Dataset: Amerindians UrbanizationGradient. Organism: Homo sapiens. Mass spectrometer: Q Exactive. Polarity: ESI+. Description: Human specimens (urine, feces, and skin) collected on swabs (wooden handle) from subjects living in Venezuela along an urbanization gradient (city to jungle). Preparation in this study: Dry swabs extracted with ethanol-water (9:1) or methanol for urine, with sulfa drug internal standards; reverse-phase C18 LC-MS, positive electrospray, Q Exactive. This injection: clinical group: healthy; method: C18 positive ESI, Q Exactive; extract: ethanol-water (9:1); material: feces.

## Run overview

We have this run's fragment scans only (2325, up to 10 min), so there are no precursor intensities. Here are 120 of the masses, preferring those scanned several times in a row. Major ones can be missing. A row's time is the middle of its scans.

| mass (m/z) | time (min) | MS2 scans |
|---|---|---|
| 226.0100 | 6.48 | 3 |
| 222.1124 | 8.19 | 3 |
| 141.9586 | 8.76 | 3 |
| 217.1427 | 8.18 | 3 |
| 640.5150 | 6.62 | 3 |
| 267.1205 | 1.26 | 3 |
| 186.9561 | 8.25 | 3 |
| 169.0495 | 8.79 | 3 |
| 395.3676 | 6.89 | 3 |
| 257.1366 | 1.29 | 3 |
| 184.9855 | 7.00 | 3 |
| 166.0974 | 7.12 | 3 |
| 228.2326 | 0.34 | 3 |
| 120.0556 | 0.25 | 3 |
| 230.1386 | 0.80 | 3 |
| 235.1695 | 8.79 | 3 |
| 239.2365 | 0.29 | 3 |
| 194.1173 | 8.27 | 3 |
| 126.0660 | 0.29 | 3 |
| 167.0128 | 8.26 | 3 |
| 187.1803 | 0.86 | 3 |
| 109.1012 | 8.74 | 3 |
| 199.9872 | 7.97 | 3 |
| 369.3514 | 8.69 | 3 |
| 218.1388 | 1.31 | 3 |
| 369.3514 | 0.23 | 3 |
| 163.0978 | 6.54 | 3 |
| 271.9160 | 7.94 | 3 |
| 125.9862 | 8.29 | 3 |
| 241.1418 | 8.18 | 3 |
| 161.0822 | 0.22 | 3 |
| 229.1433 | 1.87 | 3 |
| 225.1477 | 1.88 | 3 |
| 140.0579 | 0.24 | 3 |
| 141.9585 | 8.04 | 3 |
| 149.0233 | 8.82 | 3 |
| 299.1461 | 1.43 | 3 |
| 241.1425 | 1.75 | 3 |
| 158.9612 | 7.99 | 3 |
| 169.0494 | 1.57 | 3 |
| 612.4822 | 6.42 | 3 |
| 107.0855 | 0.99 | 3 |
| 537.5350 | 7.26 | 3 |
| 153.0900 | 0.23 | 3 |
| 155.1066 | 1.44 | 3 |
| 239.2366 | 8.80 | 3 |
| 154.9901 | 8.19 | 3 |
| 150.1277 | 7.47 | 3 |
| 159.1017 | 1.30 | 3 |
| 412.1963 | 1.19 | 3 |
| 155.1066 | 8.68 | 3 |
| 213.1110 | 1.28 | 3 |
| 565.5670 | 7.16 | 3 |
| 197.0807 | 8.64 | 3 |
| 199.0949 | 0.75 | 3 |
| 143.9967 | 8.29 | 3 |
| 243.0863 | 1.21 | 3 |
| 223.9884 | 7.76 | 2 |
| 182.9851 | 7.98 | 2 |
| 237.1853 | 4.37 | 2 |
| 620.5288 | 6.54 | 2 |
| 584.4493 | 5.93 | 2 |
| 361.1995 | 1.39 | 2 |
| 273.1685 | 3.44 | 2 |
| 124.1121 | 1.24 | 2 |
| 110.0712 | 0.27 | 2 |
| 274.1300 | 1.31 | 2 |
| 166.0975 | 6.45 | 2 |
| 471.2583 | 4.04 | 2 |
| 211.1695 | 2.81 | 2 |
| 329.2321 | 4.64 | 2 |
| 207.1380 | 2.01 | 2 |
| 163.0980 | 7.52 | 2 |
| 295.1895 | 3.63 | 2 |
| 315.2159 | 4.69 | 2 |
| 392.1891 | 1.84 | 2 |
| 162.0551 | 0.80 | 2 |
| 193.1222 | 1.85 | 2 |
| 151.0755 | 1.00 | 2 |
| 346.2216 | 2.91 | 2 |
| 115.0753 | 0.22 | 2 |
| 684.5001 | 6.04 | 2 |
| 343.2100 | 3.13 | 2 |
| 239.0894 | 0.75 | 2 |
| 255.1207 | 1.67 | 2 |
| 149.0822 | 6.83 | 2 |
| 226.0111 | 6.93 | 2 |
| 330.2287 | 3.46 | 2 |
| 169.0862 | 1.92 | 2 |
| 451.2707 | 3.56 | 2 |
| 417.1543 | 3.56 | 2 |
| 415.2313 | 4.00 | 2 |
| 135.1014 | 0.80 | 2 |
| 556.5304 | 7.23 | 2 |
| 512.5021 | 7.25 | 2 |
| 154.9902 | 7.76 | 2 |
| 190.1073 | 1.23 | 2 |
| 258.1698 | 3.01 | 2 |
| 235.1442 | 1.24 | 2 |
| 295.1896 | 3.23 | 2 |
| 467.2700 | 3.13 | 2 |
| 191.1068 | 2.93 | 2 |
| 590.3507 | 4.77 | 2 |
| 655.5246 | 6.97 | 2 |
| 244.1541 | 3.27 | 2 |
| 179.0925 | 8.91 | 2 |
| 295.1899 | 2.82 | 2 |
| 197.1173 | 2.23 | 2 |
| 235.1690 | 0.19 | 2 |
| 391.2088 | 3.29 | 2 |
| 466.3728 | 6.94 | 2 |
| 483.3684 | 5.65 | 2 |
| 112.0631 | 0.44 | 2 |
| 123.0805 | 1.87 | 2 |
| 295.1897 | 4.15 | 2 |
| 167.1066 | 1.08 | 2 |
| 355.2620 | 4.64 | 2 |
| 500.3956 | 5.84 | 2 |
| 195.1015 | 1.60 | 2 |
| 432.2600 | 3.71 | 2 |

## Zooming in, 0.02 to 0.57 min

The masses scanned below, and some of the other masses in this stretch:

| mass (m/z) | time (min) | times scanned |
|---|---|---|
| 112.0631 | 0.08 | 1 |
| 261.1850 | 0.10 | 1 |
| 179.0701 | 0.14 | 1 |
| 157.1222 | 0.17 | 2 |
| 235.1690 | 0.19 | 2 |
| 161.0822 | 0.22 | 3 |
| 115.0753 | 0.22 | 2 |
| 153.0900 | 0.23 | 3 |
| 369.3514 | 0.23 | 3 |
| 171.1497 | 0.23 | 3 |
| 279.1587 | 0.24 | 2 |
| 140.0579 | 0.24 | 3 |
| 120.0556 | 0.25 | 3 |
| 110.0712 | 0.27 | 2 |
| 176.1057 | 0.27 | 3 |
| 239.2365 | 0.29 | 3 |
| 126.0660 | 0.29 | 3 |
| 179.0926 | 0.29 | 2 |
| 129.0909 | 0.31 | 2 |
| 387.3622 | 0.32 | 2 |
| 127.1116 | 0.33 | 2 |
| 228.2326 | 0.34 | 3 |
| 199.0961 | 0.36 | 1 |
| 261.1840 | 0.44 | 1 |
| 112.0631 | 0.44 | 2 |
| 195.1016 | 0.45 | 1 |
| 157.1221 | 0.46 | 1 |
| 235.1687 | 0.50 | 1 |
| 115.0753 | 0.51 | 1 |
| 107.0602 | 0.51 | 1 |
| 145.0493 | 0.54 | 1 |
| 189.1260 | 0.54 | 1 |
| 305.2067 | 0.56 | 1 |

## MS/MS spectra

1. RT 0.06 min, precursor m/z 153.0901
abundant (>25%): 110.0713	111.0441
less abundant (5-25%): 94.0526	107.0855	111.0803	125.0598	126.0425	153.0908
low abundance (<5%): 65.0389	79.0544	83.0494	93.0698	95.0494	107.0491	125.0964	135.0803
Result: Ion C9H13O2+, likely [M+H]+ of C9H12O2; structure open.

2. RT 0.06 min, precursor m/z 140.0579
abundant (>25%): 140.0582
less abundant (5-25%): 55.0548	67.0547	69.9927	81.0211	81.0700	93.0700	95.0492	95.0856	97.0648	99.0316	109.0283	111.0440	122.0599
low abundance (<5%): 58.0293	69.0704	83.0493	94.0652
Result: Fragments with one fitting formula: 94.0652 C6H8N+, 83.0493 C5H7O+, 67.0547 C5H7+. No formula scored well. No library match.

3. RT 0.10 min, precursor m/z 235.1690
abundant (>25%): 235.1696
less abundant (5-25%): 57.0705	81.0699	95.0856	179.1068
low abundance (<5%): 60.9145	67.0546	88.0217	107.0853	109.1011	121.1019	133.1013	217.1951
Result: Likely 3,5-Ditert-butyl-4-hydroxybenzaldehyde, CC(C)(C)c1cc(C=O)cc(C(C)(C)C)c1O or a close isomer (C15H22O2, [M+H]+).
Candidates for C15H22O2 [M+H]+, with the chance of each:
- 3,5-Ditert-butyl-4-hydroxybenzaldehyde, CC(C)(C)c1cc(C=O)cc(C(C)(C)C)c1O (49%)
- 3,5-Di-tert-butylsalicylaldehyde, CC(C)(C)c1cc(C=O)c(O)c(C(C)(C)C)c1 (9%)
- not listed (42%)
Peak assignments:
- 235.1696 = precursor
- 179.1068 = C11H15O2+ (C4H8 lost)
- 109.1011 = C8H13+
- 107.0853 = C8H11+
- 95.0856 = C7H11+
- 81.0699 = C6H9+
- 67.0546 = C5H7+
- 57.0705 = C4H9+

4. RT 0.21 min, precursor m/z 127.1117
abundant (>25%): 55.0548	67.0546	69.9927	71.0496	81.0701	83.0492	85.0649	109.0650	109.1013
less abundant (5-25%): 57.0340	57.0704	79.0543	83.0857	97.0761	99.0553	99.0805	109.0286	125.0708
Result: Ion C8H15O+, likely [M+H]+ of C8H14O; structure open.
Candidates for C8H14O [M+H]+, with the chance of each:
- Oct-1-en-3-one, C=CC(=O)CCCCC (10%)
- not listed (90%)
Peak assignments:
- 109.1013 = C8H13+ (H2O lost)
- 99.0805 = C6H11O+ (C2H4 lost)
- 85.0649 = C5H9O+ (C3H6 lost)
- 83.0857 = C6H11+ (C2H4O lost)
- 83.0492 = C5H7O+ (C3H8 lost)
- 81.0701 = C6H9+ (C2H6O lost)
- 79.0543 = C6H7+
- 71.0496 = C4H7O+ (C4H8 lost)
- 67.0546 = C5H7+ (C3H8O lost)
- 57.0704 = C4H9+ (C4H6O lost)
- 57.0340 = C3H5O+ (C5H10 lost)
- 55.0548 = C4H7+ (C4H8O lost)

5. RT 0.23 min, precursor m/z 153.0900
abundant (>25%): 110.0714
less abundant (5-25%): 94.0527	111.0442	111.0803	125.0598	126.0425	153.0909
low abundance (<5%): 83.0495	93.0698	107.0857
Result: Ion C9H13O2+, likely [M+H]+ of C9H12O2; structure open.

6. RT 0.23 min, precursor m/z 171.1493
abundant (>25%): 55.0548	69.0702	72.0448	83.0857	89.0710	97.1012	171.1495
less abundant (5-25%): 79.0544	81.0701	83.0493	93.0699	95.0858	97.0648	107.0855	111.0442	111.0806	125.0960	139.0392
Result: Tentatively 3-Cyclohexyl-1,1-dimethylurea, CN(C)C(=O)NC1CCCCC1 (C9H18N2O, [M+H]+).
Candidates for C9H18N2O [M+H]+, with the chance of each:
- 3-Cyclohexyl-1,1-dimethylurea, CN(C)C(=O)NC1CCCCC1 (52%)
- N,N,4,4,6-pentamethyl-5,6-dihydro-1,3-oxazin-2-amine, CC1CC(C)(C)N=C(N(C)C)O1 (4%)
- not listed (44%)
Peak assignments:
- 171.1495 = precursor
- 111.0806 = C7H11O+ (C2H8N2 lost)
- 107.0855 = C8H11+
- 97.1012 = C7H13+ (C2H6N2O lost)
- 97.0648 = C6H9O+ (C3H10N2 lost)
- 95.0858 = C7H11+ (C2H8N2O lost)
- 93.0699 = C7H9+
- 89.0710 = C3H9N2O+ (C6H10 lost)
- 83.0857 = C6H11+ (C3H8N2O lost)
- 83.0493 = C5H7O+ (C4H12N2 lost)
- 81.0701 = C6H9+ (C3H10N2O lost)
- 79.0544 = C6H7+
- 72.0448 = C3H6NO+ (C6H13N lost)
- 69.0702 = C5H9+
- 55.0548 = C4H7+

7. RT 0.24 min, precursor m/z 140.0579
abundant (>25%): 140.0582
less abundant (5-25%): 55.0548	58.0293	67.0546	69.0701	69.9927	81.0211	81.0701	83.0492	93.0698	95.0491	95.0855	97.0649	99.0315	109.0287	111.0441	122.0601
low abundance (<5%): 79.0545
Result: Fragments with one fitting formula: 109.0287 C6H5O2+, 79.0545 C6H7+, 67.0546 C5H7+. No formula scored well. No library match.

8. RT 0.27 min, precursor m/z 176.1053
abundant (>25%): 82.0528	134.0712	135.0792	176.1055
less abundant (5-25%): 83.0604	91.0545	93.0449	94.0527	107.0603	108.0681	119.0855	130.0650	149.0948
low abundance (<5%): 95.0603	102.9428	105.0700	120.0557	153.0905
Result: Fragments with one fitting formula: 134.0712 C7H8N3+, 130.0650 C9H8N+, 119.0855 C9H11+, 107.0603 C6H7N2+, 91.0545 C7H7+. Often a marker: 130.0650 (indole methylene); isomers are possible. No formula scored well. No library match.

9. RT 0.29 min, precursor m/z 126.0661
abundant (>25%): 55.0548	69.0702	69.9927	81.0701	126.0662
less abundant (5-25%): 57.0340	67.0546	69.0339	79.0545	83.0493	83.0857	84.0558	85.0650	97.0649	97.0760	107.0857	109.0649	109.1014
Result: The ion is C5H8N3O+. A better scan would help confirm this.

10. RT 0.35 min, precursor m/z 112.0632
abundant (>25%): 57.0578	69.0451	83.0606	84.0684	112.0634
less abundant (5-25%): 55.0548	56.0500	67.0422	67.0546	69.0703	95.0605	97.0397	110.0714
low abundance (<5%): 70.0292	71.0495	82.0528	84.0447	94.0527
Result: Mass differences fit CO to 84.0684. Fragments with one fitting formula: 97.0397 C4H5N2O+, 95.0605 C5H7N2+, 83.0606 C4H7N2+, 69.0451 C3H5N2+, 67.0546 C5H7+, 56.0500 C3H6N+, 55.0548 C4H7+. No formula scored well. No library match.

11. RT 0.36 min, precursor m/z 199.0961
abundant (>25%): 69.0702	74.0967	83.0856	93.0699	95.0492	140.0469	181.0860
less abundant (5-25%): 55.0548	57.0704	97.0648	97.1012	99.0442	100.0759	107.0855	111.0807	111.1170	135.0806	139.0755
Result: Ion C10H15O4+, likely [M+H]+ of C10H14O4; structure open.
Peak assignments:
- 181.0860 = C10H13O3+ (H2O lost)
- 140.0469 = C7H8O3+•
- 139.0755 = C8H11O2+ (C2H4O2 lost)
- 111.1170 = C8H15+ (C2O4 lost)
- 111.0807 = C7H11O+ (C3H4O3 lost)
- 107.0855 = C8H11+ (C2H4O4 lost)
- 99.0442 = C5H7O2+
- 97.1012 = C7H13+
- 97.0648 = C6H9O+
- 95.0492 = C6H7O+
- 93.0699 = C7H9+
- 83.0856 = C6H11+
- 69.0702 = C5H9+
- 57.0704 = C4H9+
- 55.0548 = C4H7+

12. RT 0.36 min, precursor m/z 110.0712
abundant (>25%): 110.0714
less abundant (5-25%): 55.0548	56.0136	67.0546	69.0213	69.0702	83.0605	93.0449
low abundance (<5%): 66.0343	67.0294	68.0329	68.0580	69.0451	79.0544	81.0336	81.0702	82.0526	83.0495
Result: Ion C5H8N3+, likely [M+H]+ of C5H7N3; structure open.

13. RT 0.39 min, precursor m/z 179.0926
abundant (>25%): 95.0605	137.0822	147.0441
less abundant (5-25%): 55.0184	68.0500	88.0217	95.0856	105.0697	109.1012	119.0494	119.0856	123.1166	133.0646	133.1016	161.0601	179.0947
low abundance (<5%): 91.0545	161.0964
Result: Tentative composition C8H11N4O+. A better scan would help confirm this.
Peak assignments:
- 179.0947 = precursor
- 137.0822 = C6H9N4+ (C2H2O lost)
- 95.0605 = C5H7N2+ (C3H4N2O lost)
- 68.0500 = C4H6N+
- 55.0184 = C3H3O+

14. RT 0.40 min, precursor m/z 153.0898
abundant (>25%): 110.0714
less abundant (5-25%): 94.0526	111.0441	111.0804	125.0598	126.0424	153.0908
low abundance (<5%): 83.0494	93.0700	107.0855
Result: Ion C9H13O2+, likely [M+H]+ of C9H12O2; structure open.

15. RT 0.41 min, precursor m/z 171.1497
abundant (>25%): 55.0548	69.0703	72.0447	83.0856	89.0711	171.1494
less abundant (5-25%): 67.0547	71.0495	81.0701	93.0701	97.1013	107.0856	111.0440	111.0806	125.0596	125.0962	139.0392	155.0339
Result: Tentatively 3-Cyclohexyl-1,1-dimethylurea, CN(C)C(=O)NC1CCCCC1 (C9H18N2O, [M+H]+).
Candidates for C9H18N2O [M+H]+, with the chance of each:
- 3-Cyclohexyl-1,1-dimethylurea, CN(C)C(=O)NC1CCCCC1 (52%)
- not listed (48%)
Peak assignments:
- 171.1494 = precursor
- 111.0806 = C7H11O+ (C2H8N2 lost)
- 107.0856 = C8H11+
- 97.1013 = C7H13+ (C2H6N2O lost)
- 93.0701 = C7H9+
- 89.0711 = C3H9N2O+ (C6H10 lost)
- 83.0856 = C6H11+ (C3H8N2O lost)
- 81.0701 = C6H9+ (C3H10N2O lost)
- 72.0447 = C3H6NO+ (C6H13N lost)
- 71.0495 = C4H7O+
- 69.0703 = C5H9+
- 67.0547 = C5H7+
- 55.0548 = C4H7+

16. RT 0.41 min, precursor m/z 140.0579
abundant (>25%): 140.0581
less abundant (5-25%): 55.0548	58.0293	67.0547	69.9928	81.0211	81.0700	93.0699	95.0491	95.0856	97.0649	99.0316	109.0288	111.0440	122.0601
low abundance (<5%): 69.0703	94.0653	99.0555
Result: Fragments with one fitting formula: 109.0288 C6H5O2+, 99.0555 C4H7N2O+, 94.0653 C6H8N+, 67.0547 C5H7+. No formula scored well. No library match.

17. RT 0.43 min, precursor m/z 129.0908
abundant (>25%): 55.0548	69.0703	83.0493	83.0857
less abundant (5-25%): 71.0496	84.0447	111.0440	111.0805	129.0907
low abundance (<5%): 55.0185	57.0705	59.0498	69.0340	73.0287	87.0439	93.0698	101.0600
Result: Ion C7H13O2+, likely [M+H]+ of C7H12O2; structure open.
Peak assignments:
- 129.0907 = precursor
- 111.0805 = C7H11O+ (H2O lost)
- 83.0857 = C6H11+ (CH2O2 lost)
- 83.0493 = C5H7O+ (C2H6O lost)
- 73.0287 = C3H5O2+ (C4H8 lost)
- 71.0496 = C4H7O+ (C3H6O lost)
- 69.0703 = C5H9+ (C2H4O2 lost)
- 59.0498 = C3H7O+ (C4H6O lost)
- 55.0548 = C4H7+ (C3H6O2 lost)
- 55.0185 = C3H3O+ (C4H10O lost)

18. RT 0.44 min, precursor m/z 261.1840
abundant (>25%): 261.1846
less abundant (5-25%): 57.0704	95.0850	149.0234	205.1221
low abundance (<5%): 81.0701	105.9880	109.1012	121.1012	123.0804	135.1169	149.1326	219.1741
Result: The ion is C17H25O2+.
Candidates for C17H24O2 [M+H]+, with the chance of each:
- 1-(3,5-ditert-butyl-4-hydroxyphenyl)prop-2-en-1-one, C=CC(=O)c1cc(C(C)(C)C)c(O)c(C(C)(C)C)c1 (8%)
- 6,8-ditert-butyl-3,4-dihydrochromen-2-one, CC(C)(C)c1cc2c(c(C(C)(C)C)c1)OC(=O)CC2 (3%)
- CC(=O)c1cc(C(C)(C)C)c(C=O)c(C(C)(C)C)c1 (in silico) (3%)
- not listed (86%)
Peak assignments:
- 261.1846 = precursor
- 219.1741 = C15H23O+ (C2H2O lost)
- 205.1221 = C13H17O2+ (C4H8 lost)
- 149.1326 = C11H17+
- 135.1169 = C10H15+
- 109.1012 = C8H13+
- 95.0850 = C7H11+
- 81.0701 = C6H9+
- 57.0704 = C4H9+

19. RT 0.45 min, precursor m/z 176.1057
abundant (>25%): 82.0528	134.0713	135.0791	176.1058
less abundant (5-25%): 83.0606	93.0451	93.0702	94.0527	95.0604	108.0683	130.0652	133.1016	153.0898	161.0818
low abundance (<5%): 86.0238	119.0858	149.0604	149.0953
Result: Fragments with one fitting formula: 134.0713 C7H8N3+, 130.0652 C9H8N+, 93.0702 C7H9+. Often a marker: 130.0652 (indole methylene); isomers are possible. No formula scored well. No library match.

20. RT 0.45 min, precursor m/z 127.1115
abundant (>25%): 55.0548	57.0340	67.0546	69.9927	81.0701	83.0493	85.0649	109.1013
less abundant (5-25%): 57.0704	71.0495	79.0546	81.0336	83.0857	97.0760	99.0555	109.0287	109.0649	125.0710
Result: Ion C8H15O+, likely [M+H]+ of C8H14O; structure open.
Candidates for C8H14O [M+H]+, with the chance of each:
- Oct-1-en-3-one, C=CC(=O)CCCCC (10%)
- not listed (90%)
Peak assignments:
- 109.1013 = C8H13+ (H2O lost)
- 85.0649 = C5H9O+ (C3H6 lost)
- 83.0857 = C6H11+ (C2H4O lost)
- 83.0493 = C5H7O+ (C3H8 lost)
- 81.0701 = C6H9+ (C2H6O lost)
- 79.0546 = C6H7+
- 71.0495 = C4H7O+ (C4H8 lost)
- 67.0546 = C5H7+ (C3H8O lost)
- 57.0704 = C4H9+ (C4H6O lost)
- 57.0340 = C3H5O+ (C5H10 lost)
- 55.0548 = C4H7+ (C4H8O lost)

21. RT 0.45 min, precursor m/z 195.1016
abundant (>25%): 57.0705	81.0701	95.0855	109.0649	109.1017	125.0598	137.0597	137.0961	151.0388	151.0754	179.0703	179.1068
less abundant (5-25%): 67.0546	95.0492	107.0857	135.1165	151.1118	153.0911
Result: The ion is C11H15O3+.
Peak assignments:
- 179.0703 = C10H11O3+ (CH4 lost)
- 153.0911 = C9H13O2+ (C2H2O lost)
- 151.1118 = C10H15O+ (CO2 lost)
- 151.0754 = C9H11O2+ (C2H4O lost)
- 151.0388 = C8H7O3+ (C3H8 lost)
- 137.0961 = C9H13O+ (C2H2O2 lost)
- 137.0597 = C8H9O2+ (C3H6O lost)
- 125.0598 = C7H9O2+ (C4H6O lost)
- 109.1017 = C8H13+ (C3H2O3 lost)
- 109.0649 = C7H9O+ (C4H6O2 lost)
- 107.0857 = C8H11+ (C3H4O3 lost)
- 95.0855 = C7H11+
- 95.0492 = C6H7O+
- 81.0701 = C6H9+
- 67.0546 = C5H7+
- 57.0705 = C4H9+

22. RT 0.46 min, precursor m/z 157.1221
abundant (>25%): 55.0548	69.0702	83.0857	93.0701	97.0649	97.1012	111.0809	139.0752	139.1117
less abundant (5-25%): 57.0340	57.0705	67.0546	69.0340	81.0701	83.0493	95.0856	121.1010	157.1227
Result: Ion C9H17O2+, likely [M+H]+ of C9H16O2; structure open. Likely class: Lactones.
Candidates for C9H16O2 [M+H]+, with the chance of each:
- Hept-trans-2-en-1-yl acetate, CCCCC=CCOC(C)=O (7%)
- hex-2-en-1-yl propanoate, CCCC=CCOC(=O)CC (6%)
- Delta-nonalactone, CCCCC1CCCC(=O)O1 (4%)
- Allyl hexanoate, C=CCOC(=O)CCCCC (3%)
- not listed (80%)
Peak assignments:
- 157.1227 = precursor
- 139.1117 = C9H15O+ (H2O lost)
- 111.0809 = C7H11O+ (C2H6O lost)
- 97.1012 = C7H13+ (C2H4O2 lost)
- 97.0649 = C6H9O+ (C3H8O lost)
- 95.0856 = C7H11+ (C2H6O2 lost)
- 93.0701 = C7H9+
- 83.0857 = C6H11+ (C3H6O2 lost)
- 83.0493 = C5H7O+ (C4H10O lost)
- 81.0701 = C6H9+ (C3H8O2 lost)
- 69.0702 = C5H9+ (C4H8O2 lost)
- 69.0340 = C4H5O+ (C5H12O lost)
- 67.0546 = C5H7+ (C4H10O2 lost)
- 57.0705 = C4H9+
- 57.0340 = C3H5O+
- 55.0548 = C4H7+

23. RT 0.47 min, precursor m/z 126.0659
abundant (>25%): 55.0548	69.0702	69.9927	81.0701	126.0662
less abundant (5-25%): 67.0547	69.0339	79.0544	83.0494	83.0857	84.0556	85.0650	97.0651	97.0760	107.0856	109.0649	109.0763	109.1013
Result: The ion is C5H8N3O+. A better scan would help confirm this.

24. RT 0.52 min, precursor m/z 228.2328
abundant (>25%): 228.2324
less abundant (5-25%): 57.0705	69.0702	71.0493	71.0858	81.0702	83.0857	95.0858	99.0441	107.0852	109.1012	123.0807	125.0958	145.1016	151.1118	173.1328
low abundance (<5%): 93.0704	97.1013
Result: The ion is C14H30NO+.
Peak assignments:
- 228.2324 = precursor
- 109.1012 = C8H13+
- 107.0852 = C8H11+
- 97.1013 = C7H13+
- 95.0858 = C7H11+
- 93.0704 = C7H9+
- 83.0857 = C6H11+
- 81.0702 = C6H9+
- 71.0858 = C5H11+
- 71.0493 = C4H7O+
- 69.0702 = C5H9+
- 57.0705 = C4H9+

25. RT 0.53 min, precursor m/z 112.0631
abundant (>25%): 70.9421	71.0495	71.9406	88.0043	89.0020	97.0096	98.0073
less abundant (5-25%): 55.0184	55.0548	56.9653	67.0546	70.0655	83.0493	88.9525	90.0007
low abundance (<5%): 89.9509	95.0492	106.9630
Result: Fragments with one fitting formula: 83.0493 C5H7O+, 71.0495 C4H7O+, 70.0655 C4H8N+, 67.0546 C5H7+, 55.0548 C4H7+, 55.0184 C3H3O+. Often a marker: 70.0655 (proline immonium); isomers are possible. No formula scored well. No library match.

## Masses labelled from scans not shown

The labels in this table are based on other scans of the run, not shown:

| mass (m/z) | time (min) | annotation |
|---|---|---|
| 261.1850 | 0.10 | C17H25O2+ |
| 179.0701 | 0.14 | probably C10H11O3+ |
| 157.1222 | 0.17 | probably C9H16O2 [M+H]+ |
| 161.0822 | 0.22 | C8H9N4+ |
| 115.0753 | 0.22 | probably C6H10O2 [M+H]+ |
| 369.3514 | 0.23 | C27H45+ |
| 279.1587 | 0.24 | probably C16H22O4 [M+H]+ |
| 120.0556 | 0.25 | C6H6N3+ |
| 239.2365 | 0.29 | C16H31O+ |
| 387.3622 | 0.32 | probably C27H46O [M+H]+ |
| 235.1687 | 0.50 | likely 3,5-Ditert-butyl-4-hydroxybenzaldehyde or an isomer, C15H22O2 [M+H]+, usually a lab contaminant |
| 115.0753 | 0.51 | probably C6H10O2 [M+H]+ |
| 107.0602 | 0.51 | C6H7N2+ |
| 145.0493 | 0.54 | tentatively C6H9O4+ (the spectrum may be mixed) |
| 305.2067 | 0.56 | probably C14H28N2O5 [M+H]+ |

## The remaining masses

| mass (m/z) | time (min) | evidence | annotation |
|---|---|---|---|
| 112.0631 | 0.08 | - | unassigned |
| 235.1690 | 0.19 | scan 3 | likely 3,5-Ditert-butyl-4-hydroxybenzaldehyde or an isomer, C15H22O2 [M+H]+, usually a lab contaminant |
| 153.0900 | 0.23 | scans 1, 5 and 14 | probably C9H12O2 [M+H]+ |
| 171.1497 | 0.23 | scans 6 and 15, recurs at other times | tentatively 3-Cyclohexyl-1,1-dimethylurea, C9H18N2O [M+H]+ (perhaps background, or a peak's tail) |
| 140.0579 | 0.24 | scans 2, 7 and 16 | unassigned |
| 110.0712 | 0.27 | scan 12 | probably C5H7N3 [M+H]+ |
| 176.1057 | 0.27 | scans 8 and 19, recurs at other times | unassigned (perhaps background, or a peak's tail) |
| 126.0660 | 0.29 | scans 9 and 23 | probably C5H8N3O+ |
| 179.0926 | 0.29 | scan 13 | tentatively C8H11N4O+ |
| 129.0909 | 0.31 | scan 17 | probably C7H12O2 [M+H]+ |
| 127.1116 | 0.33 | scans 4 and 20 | probably C8H14O [M+H]+ |
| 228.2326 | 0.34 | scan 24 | C14H30NO+ |
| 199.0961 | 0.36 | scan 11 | probably C10H14O4 [M+H]+ |
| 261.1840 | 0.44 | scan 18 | C17H25O2+ |
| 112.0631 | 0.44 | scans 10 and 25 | unassigned |
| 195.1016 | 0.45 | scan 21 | C11H15O3+ |
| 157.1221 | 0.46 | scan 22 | probably C9H16O2 [M+H]+ |
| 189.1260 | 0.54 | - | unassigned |